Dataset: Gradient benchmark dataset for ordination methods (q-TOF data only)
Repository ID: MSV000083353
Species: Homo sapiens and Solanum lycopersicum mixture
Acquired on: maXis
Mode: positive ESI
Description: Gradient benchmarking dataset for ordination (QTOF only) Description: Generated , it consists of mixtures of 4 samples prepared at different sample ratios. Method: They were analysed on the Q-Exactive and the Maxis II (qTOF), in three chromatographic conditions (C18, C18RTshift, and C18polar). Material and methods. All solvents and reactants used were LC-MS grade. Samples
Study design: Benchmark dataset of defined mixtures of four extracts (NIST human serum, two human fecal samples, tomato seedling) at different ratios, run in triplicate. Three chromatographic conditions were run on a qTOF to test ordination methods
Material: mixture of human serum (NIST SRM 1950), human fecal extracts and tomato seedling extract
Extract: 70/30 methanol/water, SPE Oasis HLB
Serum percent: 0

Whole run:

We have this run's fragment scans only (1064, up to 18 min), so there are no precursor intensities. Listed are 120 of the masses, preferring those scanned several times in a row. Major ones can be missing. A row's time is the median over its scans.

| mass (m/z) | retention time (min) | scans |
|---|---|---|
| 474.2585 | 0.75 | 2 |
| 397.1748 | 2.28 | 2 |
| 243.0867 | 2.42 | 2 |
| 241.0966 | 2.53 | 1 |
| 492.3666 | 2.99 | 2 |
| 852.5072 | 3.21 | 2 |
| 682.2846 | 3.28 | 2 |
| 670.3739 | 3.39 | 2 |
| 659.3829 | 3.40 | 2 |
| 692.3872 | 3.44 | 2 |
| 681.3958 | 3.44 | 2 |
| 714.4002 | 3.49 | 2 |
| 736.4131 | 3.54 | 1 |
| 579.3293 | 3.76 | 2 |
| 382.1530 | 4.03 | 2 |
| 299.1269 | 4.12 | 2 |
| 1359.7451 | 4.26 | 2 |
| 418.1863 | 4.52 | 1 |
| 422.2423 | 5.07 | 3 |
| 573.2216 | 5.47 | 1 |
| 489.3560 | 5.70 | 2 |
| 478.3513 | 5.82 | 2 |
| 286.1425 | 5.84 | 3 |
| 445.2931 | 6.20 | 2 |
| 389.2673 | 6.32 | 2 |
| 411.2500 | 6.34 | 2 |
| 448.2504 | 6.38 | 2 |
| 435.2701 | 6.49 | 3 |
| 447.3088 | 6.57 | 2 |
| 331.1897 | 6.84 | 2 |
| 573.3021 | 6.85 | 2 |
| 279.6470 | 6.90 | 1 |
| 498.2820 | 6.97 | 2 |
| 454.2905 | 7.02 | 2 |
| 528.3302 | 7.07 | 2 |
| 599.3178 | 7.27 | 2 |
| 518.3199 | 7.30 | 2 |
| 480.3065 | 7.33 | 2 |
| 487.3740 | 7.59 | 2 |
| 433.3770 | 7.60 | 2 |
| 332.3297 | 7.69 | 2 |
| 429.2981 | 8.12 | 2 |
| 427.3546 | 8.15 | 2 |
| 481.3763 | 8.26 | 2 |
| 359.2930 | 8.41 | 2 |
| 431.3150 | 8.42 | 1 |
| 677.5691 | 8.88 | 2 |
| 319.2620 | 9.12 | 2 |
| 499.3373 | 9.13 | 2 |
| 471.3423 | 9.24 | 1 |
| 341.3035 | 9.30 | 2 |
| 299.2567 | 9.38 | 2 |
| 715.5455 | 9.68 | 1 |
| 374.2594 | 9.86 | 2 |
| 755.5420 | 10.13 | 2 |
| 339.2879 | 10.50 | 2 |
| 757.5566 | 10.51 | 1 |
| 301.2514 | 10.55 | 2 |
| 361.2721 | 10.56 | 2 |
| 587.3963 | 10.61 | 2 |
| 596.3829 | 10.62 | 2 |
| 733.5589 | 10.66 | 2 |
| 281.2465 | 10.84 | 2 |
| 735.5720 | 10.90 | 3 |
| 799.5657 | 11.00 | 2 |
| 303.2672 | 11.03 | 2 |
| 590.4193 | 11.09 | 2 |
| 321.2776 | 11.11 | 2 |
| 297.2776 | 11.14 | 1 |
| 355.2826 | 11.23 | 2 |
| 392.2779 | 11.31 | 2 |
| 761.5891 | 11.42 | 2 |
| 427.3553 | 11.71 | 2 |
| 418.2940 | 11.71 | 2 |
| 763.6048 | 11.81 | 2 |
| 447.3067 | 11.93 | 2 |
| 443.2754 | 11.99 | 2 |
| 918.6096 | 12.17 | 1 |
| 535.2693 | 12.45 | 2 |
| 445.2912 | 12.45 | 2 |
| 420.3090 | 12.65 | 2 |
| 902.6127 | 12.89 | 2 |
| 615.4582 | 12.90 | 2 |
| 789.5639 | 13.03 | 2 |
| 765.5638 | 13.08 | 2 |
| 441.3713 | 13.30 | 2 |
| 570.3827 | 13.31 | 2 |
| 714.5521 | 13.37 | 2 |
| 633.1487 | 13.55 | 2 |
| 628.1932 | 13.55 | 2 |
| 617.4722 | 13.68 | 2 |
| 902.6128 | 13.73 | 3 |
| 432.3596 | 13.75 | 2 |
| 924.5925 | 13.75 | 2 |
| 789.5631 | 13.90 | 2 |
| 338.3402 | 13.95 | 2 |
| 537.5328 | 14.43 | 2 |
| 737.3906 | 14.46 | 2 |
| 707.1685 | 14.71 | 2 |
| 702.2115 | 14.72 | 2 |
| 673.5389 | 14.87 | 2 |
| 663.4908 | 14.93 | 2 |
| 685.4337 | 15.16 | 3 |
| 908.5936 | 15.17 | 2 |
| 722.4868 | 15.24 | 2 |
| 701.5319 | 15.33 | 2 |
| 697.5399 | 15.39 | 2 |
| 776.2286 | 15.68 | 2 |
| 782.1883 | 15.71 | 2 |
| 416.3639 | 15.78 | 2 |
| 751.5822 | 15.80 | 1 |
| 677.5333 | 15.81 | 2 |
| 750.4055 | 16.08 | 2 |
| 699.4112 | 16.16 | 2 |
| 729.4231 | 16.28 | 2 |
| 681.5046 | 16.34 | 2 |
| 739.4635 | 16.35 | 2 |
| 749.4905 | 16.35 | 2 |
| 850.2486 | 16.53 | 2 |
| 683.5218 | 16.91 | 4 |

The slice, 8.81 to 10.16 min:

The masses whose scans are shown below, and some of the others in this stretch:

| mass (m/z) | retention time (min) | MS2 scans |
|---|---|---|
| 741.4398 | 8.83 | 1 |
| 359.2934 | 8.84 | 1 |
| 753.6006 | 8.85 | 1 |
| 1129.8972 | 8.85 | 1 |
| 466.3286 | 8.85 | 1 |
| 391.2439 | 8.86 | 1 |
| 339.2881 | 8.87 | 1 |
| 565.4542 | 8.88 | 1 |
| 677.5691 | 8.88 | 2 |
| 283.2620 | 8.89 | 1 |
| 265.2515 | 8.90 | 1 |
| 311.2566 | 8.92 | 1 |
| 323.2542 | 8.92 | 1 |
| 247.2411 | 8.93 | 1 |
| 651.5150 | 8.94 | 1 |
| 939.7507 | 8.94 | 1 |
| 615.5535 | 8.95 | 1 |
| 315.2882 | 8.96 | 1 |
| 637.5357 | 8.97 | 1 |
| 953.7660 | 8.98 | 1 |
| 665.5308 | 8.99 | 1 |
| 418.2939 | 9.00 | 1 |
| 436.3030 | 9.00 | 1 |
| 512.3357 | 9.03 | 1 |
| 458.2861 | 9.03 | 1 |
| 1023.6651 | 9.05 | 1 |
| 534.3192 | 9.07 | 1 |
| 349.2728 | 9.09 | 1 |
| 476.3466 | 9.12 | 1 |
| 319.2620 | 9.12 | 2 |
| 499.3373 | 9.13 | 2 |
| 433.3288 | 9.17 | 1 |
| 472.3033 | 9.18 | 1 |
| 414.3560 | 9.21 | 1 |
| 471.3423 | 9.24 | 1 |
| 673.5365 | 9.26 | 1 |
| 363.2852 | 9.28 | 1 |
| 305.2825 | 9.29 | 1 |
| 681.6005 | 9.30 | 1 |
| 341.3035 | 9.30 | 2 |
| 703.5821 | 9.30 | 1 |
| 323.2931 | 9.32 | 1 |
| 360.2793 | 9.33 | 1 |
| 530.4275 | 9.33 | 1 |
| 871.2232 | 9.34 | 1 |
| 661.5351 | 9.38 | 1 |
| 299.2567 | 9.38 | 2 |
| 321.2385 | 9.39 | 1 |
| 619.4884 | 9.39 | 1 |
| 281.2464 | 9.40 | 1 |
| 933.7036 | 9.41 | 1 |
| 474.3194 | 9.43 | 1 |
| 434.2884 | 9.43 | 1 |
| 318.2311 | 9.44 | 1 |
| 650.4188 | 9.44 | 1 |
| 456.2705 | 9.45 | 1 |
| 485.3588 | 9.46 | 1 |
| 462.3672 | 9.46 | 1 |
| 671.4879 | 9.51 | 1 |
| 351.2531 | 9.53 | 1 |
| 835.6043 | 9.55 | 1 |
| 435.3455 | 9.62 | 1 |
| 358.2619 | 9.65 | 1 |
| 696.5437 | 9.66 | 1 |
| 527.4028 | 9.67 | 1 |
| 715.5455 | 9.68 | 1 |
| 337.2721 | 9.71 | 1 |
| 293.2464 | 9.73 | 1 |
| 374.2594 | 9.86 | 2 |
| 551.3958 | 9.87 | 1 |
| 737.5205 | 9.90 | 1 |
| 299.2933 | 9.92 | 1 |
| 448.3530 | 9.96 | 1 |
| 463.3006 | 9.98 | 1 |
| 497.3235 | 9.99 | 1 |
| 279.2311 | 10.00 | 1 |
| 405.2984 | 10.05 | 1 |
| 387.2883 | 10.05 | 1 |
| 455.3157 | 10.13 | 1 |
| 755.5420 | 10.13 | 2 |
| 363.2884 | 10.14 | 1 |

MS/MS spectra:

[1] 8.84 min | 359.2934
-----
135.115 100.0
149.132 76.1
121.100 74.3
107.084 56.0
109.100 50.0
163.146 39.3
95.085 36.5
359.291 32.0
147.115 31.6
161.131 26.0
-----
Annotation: Tentatively Lithocholic acid, CC(CCC(=O)O)C1CCC2C3CCC4CC(O)CCC4(C)C3CCC12C (C24H40O3, [M+H-H2O]+). Confidence 0.60.
Peak formulas, by exact mass:
  359.291: precursor
  161.131: C12H17+ loss of C12H22O2
  149.132: C11H17+
  147.115: C11H15+
  121.100: C9H13+
  109.100: C8H13+
  107.084: C8H11+
  95.085: C7H11+
Ranked candidates for C24H40O3 [M+H-H2O]+:
  Lithocholic acid, CC(CCC(=O)O)C1CCC2C3CCC4CC(O)CCC4(C)C3CCC12C 60%
  CC(CCC(=O)O)C1CCC2C3CCC4CCCC(O)C4(C)C3CCC12C 4%
  7alpha-Hydroxy-5beta-cholan-24-oic Acid, CC(CCC(=O)O)C1CCC2C3C(O)CC4CCCCC4(C)C3CCC12C 3%
  not listed 33%

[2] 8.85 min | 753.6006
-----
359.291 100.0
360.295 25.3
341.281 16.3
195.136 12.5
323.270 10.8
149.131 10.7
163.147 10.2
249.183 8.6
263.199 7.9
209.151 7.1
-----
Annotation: Elutes with scan 1, and together they fit one molecule, C24H40O3, as [M+H-H2O]+ there and [2M+H]+ here. The ion is then C48H81O6+.

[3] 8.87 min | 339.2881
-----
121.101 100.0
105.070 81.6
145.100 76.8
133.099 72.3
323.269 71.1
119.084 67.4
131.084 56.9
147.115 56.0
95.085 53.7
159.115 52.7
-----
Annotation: Ion formula C21H39O3+; adduct and structure open.

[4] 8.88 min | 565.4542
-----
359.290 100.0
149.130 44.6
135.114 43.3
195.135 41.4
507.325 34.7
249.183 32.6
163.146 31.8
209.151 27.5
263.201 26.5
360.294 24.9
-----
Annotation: No confident formula. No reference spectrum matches.

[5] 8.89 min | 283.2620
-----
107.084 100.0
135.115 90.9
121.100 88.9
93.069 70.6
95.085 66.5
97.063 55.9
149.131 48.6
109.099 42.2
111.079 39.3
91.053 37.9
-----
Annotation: Ion formula probably C18H35O2+. This ion alone may not settle the call. Confidence 0.71.
Peak formulas, by exact mass:
  121.100: C9H13+
  111.079: C7H11O+ loss of C11H24O
  107.084: C8H11+
  95.085: C7H11+ loss of C11H24O2
  93.069: C7H9+
  91.053: C7H7+

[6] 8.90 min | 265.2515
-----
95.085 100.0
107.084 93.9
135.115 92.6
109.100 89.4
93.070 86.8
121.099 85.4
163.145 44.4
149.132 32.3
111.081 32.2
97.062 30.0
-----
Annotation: Ion formula probably C18H33O+. This ion alone may not settle the call.

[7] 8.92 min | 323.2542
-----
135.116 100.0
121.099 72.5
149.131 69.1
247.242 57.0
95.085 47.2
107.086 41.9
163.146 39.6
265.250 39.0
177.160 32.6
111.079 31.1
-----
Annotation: Ion formula probably C18H36NaO3+. Confidence 0.75.
Peak formulas, by exact mass:
  265.250: C16H34NaO+ loss of C2H2O2
  149.131: C11H17+
  135.116: C10H15+
  107.086: C8H11+
  95.085: C7H11+
Ranked candidates for C18H36O3 [M+Na]+:
  18-hydroxyoctadecanoic acid, O=C(O)CCCCCCCCCCCCCCCCCO 24%
  10(S)-Hydroxyoctadecanoic acid, CCCCCCCCC(O)CCCCCCCCC(=O)O 11%
  9-hydroxy-octadecanoate, CCCCCCCCCC(O)CCCCCCCC(=O)O 4%
  11-Hydroxystearic acid, CCCCCCCC(O)CCCCCCCCCC(=O)O 4%
  not listed 57%

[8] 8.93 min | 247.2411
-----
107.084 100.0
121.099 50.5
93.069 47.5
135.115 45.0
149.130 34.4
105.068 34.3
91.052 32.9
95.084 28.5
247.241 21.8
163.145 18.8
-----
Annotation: Ion formula C18H31+; adduct and structure open. This ion alone may not settle the call. Some main peaks are unassigned, so the spectrum may be mixed.

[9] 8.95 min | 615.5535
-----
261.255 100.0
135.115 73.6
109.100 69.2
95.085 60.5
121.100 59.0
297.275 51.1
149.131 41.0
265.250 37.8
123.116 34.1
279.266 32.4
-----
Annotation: By mass alone: 149.131 C11H17+, 95.085 C7H11+. No confident formula. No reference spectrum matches.

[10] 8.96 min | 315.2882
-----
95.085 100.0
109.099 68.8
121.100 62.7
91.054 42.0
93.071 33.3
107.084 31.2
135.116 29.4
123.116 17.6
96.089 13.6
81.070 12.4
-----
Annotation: By mass alone: 107.084 C8H11+, 95.085 C7H11+, 91.054 C7H7+, 81.070 C6H9+. Often a marker: 91.054 (benzyl or tropylium); isomers are possible. No confident formula. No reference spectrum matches.

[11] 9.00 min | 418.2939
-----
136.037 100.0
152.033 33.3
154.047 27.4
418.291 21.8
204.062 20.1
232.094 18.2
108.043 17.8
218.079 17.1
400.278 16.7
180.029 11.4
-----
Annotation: Ion formula C25H40NO4+; adduct and structure open. A better scan would help confirm this. Some main peaks are unassigned, so the spectrum may be mixed.

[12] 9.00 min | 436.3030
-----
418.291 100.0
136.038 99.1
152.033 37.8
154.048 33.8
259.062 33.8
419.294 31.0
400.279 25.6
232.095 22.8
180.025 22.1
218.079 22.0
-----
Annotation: Ion formula probably C25H42NO5+. This ion alone may not settle the call.

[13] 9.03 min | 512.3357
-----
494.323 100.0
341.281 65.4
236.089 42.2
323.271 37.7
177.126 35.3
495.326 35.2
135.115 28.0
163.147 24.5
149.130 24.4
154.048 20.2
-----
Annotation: Likely formula C31H45NO5 ([M+H]+, ion C31H46NO5+). A better scan would help confirm this. Confidence 0.86.
Peak formulas, by exact mass:
  494.323: C31H44NO4+ loss of H2O
  341.281: C24H37O+ loss of C7H9NO4
  323.271: C24H35+ loss of C7H11NO5
  177.126: C12H17O+
  163.147: C12H19+
  154.048: C7H8NO3+
Ranked candidates for C31H45NO5 [M+H]+:
  CC(CCC(=O)Nc1ccc(O)c(C(=O)O)c1)C1CCC2C3CCC4CC(O)CCC4(C)C3CCC12C (in silico) 14%
  CC(CCC(=O)Nc1ccc(O)c(C(=O)O)c1)C1CCC2C3C(O)CC4CCCCC4(C)C3CCC12C 5%
  not listed 81%

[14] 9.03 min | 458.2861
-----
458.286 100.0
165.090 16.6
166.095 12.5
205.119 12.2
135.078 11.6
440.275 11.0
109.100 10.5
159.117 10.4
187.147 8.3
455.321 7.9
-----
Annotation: Ion formula probably C25H41NNaO5+. Confidence 0.55.
Peak formulas, by exact mass:
  458.286: precursor
  440.275: C25H39NNaO4+ loss of H2O
  205.119: C11H18NaO2+
  187.147: C14H19+
  165.090: C10H13O2+
  159.117: C12H15+
  135.078: C7H12NaO+
  109.100: C8H13+

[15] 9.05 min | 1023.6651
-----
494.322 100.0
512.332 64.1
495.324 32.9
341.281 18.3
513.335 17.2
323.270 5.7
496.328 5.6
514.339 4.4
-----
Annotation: Comes out with scan 13, and the two masses fit one molecule, C31H45NO5, as [M+H]+ there and [2M+H]+ here. That would make the ion C62H91N2O10+.
Peak formulas, by exact mass:
  512.332: C28H48O8+•
  494.322: C28H46O7+•
  341.281: C24H37O+
  323.270: C24H35+

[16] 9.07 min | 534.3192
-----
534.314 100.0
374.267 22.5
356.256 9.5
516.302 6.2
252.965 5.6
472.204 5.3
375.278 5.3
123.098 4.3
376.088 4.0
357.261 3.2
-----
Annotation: Elutes with scan 13, and the two masses fit one molecule, C31H45NO5, as [M+H]+ there and [M+Na]+ here. The ion is then C31H45NNaO5+.

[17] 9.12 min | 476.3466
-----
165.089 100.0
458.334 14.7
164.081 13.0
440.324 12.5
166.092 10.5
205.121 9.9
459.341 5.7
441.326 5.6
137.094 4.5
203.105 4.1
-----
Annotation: Mass differences fit 2 H2O to 440.324. Formula candidates: C27H46N3O4+ 0.80. Top candidate: [M+H]+ of C27H45N3O4. If C27H46N3O4+: peaks explained: 458.334 C27H44N3O3+, 440.324 C27H42N3O2+, 205.121 C13H17O2+, 203.105 C13H15O2+, 165.089 C10H13O2+, 164.081 C8H10N3O+. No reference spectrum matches.

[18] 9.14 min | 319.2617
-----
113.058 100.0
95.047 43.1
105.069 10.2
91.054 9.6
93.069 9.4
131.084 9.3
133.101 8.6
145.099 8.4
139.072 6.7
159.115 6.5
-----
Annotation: Ion formula C21H35O2+; adduct and structure open. A better scan would help confirm this. Confidence 0.98.
Peak formulas, by exact mass:
  159.115: C12H15+ loss of C9H20O2
  133.101: C10H13+ loss of C11H22O2
  131.084: C10H11+ loss of C11H24O2
  113.058: C6H9O2+
  105.069: C8H9+
  93.069: C7H9+
  91.054: C7H7+

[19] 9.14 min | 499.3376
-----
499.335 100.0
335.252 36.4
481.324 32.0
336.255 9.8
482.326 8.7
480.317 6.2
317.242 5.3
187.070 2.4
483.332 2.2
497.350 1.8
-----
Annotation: Ion formula C29H48NaO5+; adduct and structure open. A better scan would help confirm this.

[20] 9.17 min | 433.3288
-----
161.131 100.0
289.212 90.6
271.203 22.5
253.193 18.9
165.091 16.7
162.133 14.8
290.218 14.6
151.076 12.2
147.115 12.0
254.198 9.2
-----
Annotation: Ion formula probably C27H45O4+. A better scan would help confirm this.

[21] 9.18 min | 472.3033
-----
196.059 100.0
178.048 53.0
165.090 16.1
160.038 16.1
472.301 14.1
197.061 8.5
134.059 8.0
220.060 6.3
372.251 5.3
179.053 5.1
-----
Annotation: Ion formula probably C28H42NO5+. A better scan would help confirm this. Confidence 0.73.
Peak formulas, by exact mass:
  472.301: precursor
  372.251: C23H34NO3+ loss of C5H8O2
  220.060: C11H10NO4+
  196.059: C9H10NO4+
  178.048: C9H8NO3+
  165.090: C10H13O2+
  160.038: C9H6NO2+
  134.059: C8H8NO+

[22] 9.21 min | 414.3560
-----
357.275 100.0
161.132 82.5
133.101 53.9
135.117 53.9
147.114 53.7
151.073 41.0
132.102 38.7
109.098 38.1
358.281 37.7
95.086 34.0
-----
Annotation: By mass alone: 161.132 C12H17+, 133.101 C10H13+, 95.086 C7H11+. No confident formula. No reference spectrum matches.

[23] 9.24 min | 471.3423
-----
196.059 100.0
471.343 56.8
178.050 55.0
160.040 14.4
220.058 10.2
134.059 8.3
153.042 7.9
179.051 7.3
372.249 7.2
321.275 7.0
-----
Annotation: Ion formula probably C28H48NaO4+. A better scan would help confirm this. Some main peaks are unassigned, so the spectrum may be mixed.

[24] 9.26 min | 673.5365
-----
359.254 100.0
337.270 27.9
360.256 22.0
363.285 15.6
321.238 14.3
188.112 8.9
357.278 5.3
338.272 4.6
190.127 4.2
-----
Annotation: Ion formula probably C42H73O6+. This ion alone may not settle the call.

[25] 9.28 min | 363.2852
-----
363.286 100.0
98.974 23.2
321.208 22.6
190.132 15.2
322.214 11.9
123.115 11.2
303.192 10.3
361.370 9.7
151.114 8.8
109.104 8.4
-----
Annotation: Ion formula C21H40NaO3+; adduct and structure open. This ion alone may not settle the call.

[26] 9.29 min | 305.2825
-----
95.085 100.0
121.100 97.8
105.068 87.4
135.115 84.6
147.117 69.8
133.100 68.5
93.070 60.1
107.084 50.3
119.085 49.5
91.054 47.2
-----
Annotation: A weak lead: FA 21:2, C21H38O2, [M+H-H2O]+. Confidence 0.57.
Peak formulas, by exact mass:
  147.117: C11H15+ loss of C10H22O
  135.115: C10H15+ loss of C11H22O
  133.100: C10H13+ loss of C11H24O
  121.100: C9H13+ loss of C12H24O
  119.085: C9H11+ loss of C12H26O
  107.084: C8H11+ loss of C13H26O
  95.085: C7H11+
  93.070: C7H9+
  91.054: C7H7+

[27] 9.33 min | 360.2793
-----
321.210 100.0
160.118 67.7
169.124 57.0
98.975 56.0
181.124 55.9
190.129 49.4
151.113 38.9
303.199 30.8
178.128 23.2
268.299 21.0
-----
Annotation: No confident formula. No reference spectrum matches.

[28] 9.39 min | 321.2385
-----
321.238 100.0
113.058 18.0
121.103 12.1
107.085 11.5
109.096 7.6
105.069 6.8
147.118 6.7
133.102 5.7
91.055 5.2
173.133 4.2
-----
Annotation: Ion formula probably C18H34NaO3+. A better scan would help confirm this.

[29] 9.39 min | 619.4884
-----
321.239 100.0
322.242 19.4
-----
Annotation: Ion formula probably C36H68NaO6+. Confidence 0.82.
Peak formulas, by exact mass:
  321.239: C18H34NaO3+

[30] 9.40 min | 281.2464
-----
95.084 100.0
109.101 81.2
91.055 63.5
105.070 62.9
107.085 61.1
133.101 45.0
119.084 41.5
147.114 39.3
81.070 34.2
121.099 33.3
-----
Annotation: Ion formula C18H33O2+; adduct and structure open. A better scan would help confirm this. Confidence 0.98.
Peak formulas, by exact mass:
  133.101: C10H13+
  119.084: C9H11+
  109.101: C8H13+ loss of C10H20O2
  107.085: C8H11+ loss of C10H22O2
  105.070: C8H9+
  91.055: C7H7+
  81.070: C6H9+

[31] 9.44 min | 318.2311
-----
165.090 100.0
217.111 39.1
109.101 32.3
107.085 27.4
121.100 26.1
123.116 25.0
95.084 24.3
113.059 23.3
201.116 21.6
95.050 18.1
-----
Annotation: By mass alone: 123.116 C9H15+, 109.101 C8H13+, 107.085 C8H11+, 95.084 C7H11+. No confident formula. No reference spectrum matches.

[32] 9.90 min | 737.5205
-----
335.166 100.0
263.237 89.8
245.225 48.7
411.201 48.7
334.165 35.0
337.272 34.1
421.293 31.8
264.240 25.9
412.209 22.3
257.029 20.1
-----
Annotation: No confident formula. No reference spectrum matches.

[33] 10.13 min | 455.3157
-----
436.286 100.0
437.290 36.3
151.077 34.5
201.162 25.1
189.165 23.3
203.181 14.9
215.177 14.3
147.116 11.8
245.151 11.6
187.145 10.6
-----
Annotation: By mass alone: 147.116 C11H15+. No confident formula. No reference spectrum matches.

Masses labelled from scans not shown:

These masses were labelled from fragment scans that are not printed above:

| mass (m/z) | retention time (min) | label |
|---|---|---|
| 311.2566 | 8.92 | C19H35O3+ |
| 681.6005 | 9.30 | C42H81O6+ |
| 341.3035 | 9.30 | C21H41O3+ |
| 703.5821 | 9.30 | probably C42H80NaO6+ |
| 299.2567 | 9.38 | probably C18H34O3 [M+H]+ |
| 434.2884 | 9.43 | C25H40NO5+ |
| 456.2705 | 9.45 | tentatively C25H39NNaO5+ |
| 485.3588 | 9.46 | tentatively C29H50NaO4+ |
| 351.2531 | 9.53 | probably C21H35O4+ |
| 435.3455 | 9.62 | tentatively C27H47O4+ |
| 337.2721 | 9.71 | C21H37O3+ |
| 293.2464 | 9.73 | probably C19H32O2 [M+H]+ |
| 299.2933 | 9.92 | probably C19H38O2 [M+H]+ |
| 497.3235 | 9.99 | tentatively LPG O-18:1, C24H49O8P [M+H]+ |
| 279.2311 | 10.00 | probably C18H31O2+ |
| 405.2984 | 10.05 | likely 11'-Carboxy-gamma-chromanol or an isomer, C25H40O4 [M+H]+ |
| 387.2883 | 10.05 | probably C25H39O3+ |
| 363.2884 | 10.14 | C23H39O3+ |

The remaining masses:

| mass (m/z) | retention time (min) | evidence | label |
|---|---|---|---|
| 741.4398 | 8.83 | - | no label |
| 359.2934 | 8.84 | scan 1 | tentatively Lithocholic acid, C24H40O3 [M+H-H2O]+ |
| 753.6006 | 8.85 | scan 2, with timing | probably [2M+H]+ of the molecule that gives 359.2934 (tentatively Lithocholic acid) |
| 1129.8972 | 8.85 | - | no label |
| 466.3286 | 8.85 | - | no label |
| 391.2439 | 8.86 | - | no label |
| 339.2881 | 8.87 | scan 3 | probably C21H39O3+ |
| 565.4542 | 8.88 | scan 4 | no label |
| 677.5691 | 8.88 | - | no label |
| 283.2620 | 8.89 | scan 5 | tentatively C18H35O2+ |
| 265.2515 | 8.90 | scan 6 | tentatively C18H33O+ |
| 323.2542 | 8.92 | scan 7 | tentatively C18H36NaO3+ |
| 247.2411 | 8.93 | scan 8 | probably C18H31+ (the spectrum may be mixed) |
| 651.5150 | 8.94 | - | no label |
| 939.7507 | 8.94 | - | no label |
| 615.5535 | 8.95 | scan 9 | no label |
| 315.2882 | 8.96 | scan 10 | no label |
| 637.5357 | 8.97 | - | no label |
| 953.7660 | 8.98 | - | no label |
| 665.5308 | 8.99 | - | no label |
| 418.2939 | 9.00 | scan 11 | probably C25H40NO4+ (the spectrum may be mixed) |
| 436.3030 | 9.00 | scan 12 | tentatively C25H42NO5+ |
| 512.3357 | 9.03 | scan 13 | probably C31H45NO5 [M+H]+ |
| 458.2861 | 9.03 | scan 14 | tentatively C25H41NNaO5+ |
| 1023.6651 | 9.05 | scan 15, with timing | probably [2M+H]+ of the molecule that gives 512.3357 (C31H45NO5) |
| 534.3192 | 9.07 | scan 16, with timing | probably [M+Na]+ of the molecule that gives 512.3357 (C31H45NO5) |
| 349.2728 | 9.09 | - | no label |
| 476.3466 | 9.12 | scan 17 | no label |
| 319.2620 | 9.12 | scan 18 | probably C21H35O2+ |
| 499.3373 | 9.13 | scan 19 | probably C29H48NaO5+ |
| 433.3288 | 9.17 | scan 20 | tentatively C27H45O4+ |
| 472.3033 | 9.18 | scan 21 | tentatively C28H42NO5+ |
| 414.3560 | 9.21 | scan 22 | no label |
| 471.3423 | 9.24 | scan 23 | tentatively C28H48NaO4+ (the spectrum may be mixed) |
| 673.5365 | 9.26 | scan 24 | tentatively C42H73O6+ |
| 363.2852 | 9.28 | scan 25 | probably C21H40NaO3+ |
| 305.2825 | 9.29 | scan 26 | tentatively FA 21:2, C21H38O2 [M+H-H2O]+ |
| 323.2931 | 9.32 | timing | probably [M+H]+ of the molecule that gives 305.2825 (tentatively FA 21:2) |
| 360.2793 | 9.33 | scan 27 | no label |
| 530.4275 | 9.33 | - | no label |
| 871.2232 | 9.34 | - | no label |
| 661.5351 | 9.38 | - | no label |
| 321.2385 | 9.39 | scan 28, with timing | probably [M+Na]+ of the molecule that gives 299.2567 (C18H34O3) |
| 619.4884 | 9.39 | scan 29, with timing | probably [2M+Na]+ of the molecule that gives 299.2567 (C18H34O3) |
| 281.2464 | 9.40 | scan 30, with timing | probably [M+H-H2O]+ of the molecule that gives 299.2567 (C18H34O3) |
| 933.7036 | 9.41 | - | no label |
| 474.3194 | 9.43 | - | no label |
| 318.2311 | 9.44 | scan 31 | no label |
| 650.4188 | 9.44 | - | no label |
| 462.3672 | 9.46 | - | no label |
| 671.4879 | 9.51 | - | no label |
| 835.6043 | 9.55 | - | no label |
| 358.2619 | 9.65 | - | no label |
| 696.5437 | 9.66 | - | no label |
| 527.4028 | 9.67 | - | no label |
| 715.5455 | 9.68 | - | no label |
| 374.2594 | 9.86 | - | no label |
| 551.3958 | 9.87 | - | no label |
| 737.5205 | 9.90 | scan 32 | no label |
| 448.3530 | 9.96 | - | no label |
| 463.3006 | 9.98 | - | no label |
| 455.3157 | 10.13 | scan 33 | no label |
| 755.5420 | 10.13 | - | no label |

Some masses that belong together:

- At 8.84 min, 2 masses probably come from one molecule, tentatively Lithocholic acid (C24H40O3): 359.2934 [M+H-H2O]+ and 753.6006 [2M+H]+.
- At 9.03 min, 3 masses probably come from one molecule, C31H45NO5: 512.3357 [M+H]+, 534.3192 [M+Na]+ and 1023.6651 [2M+H]+.
- At 9.29 min, 2 masses probably come from one molecule, tentatively FA 21:2 (C21H38O2): 305.2825 [M+H-H2O]+ and 323.2931 [M+H]+.
- At 9.38 min, 4 masses probably come from one molecule, C18H34O3: 299.2567 [M+H]+, 321.2385 [M+Na]+, 281.2464 [M+H-H2O]+ and 619.4884 [2M+Na]+.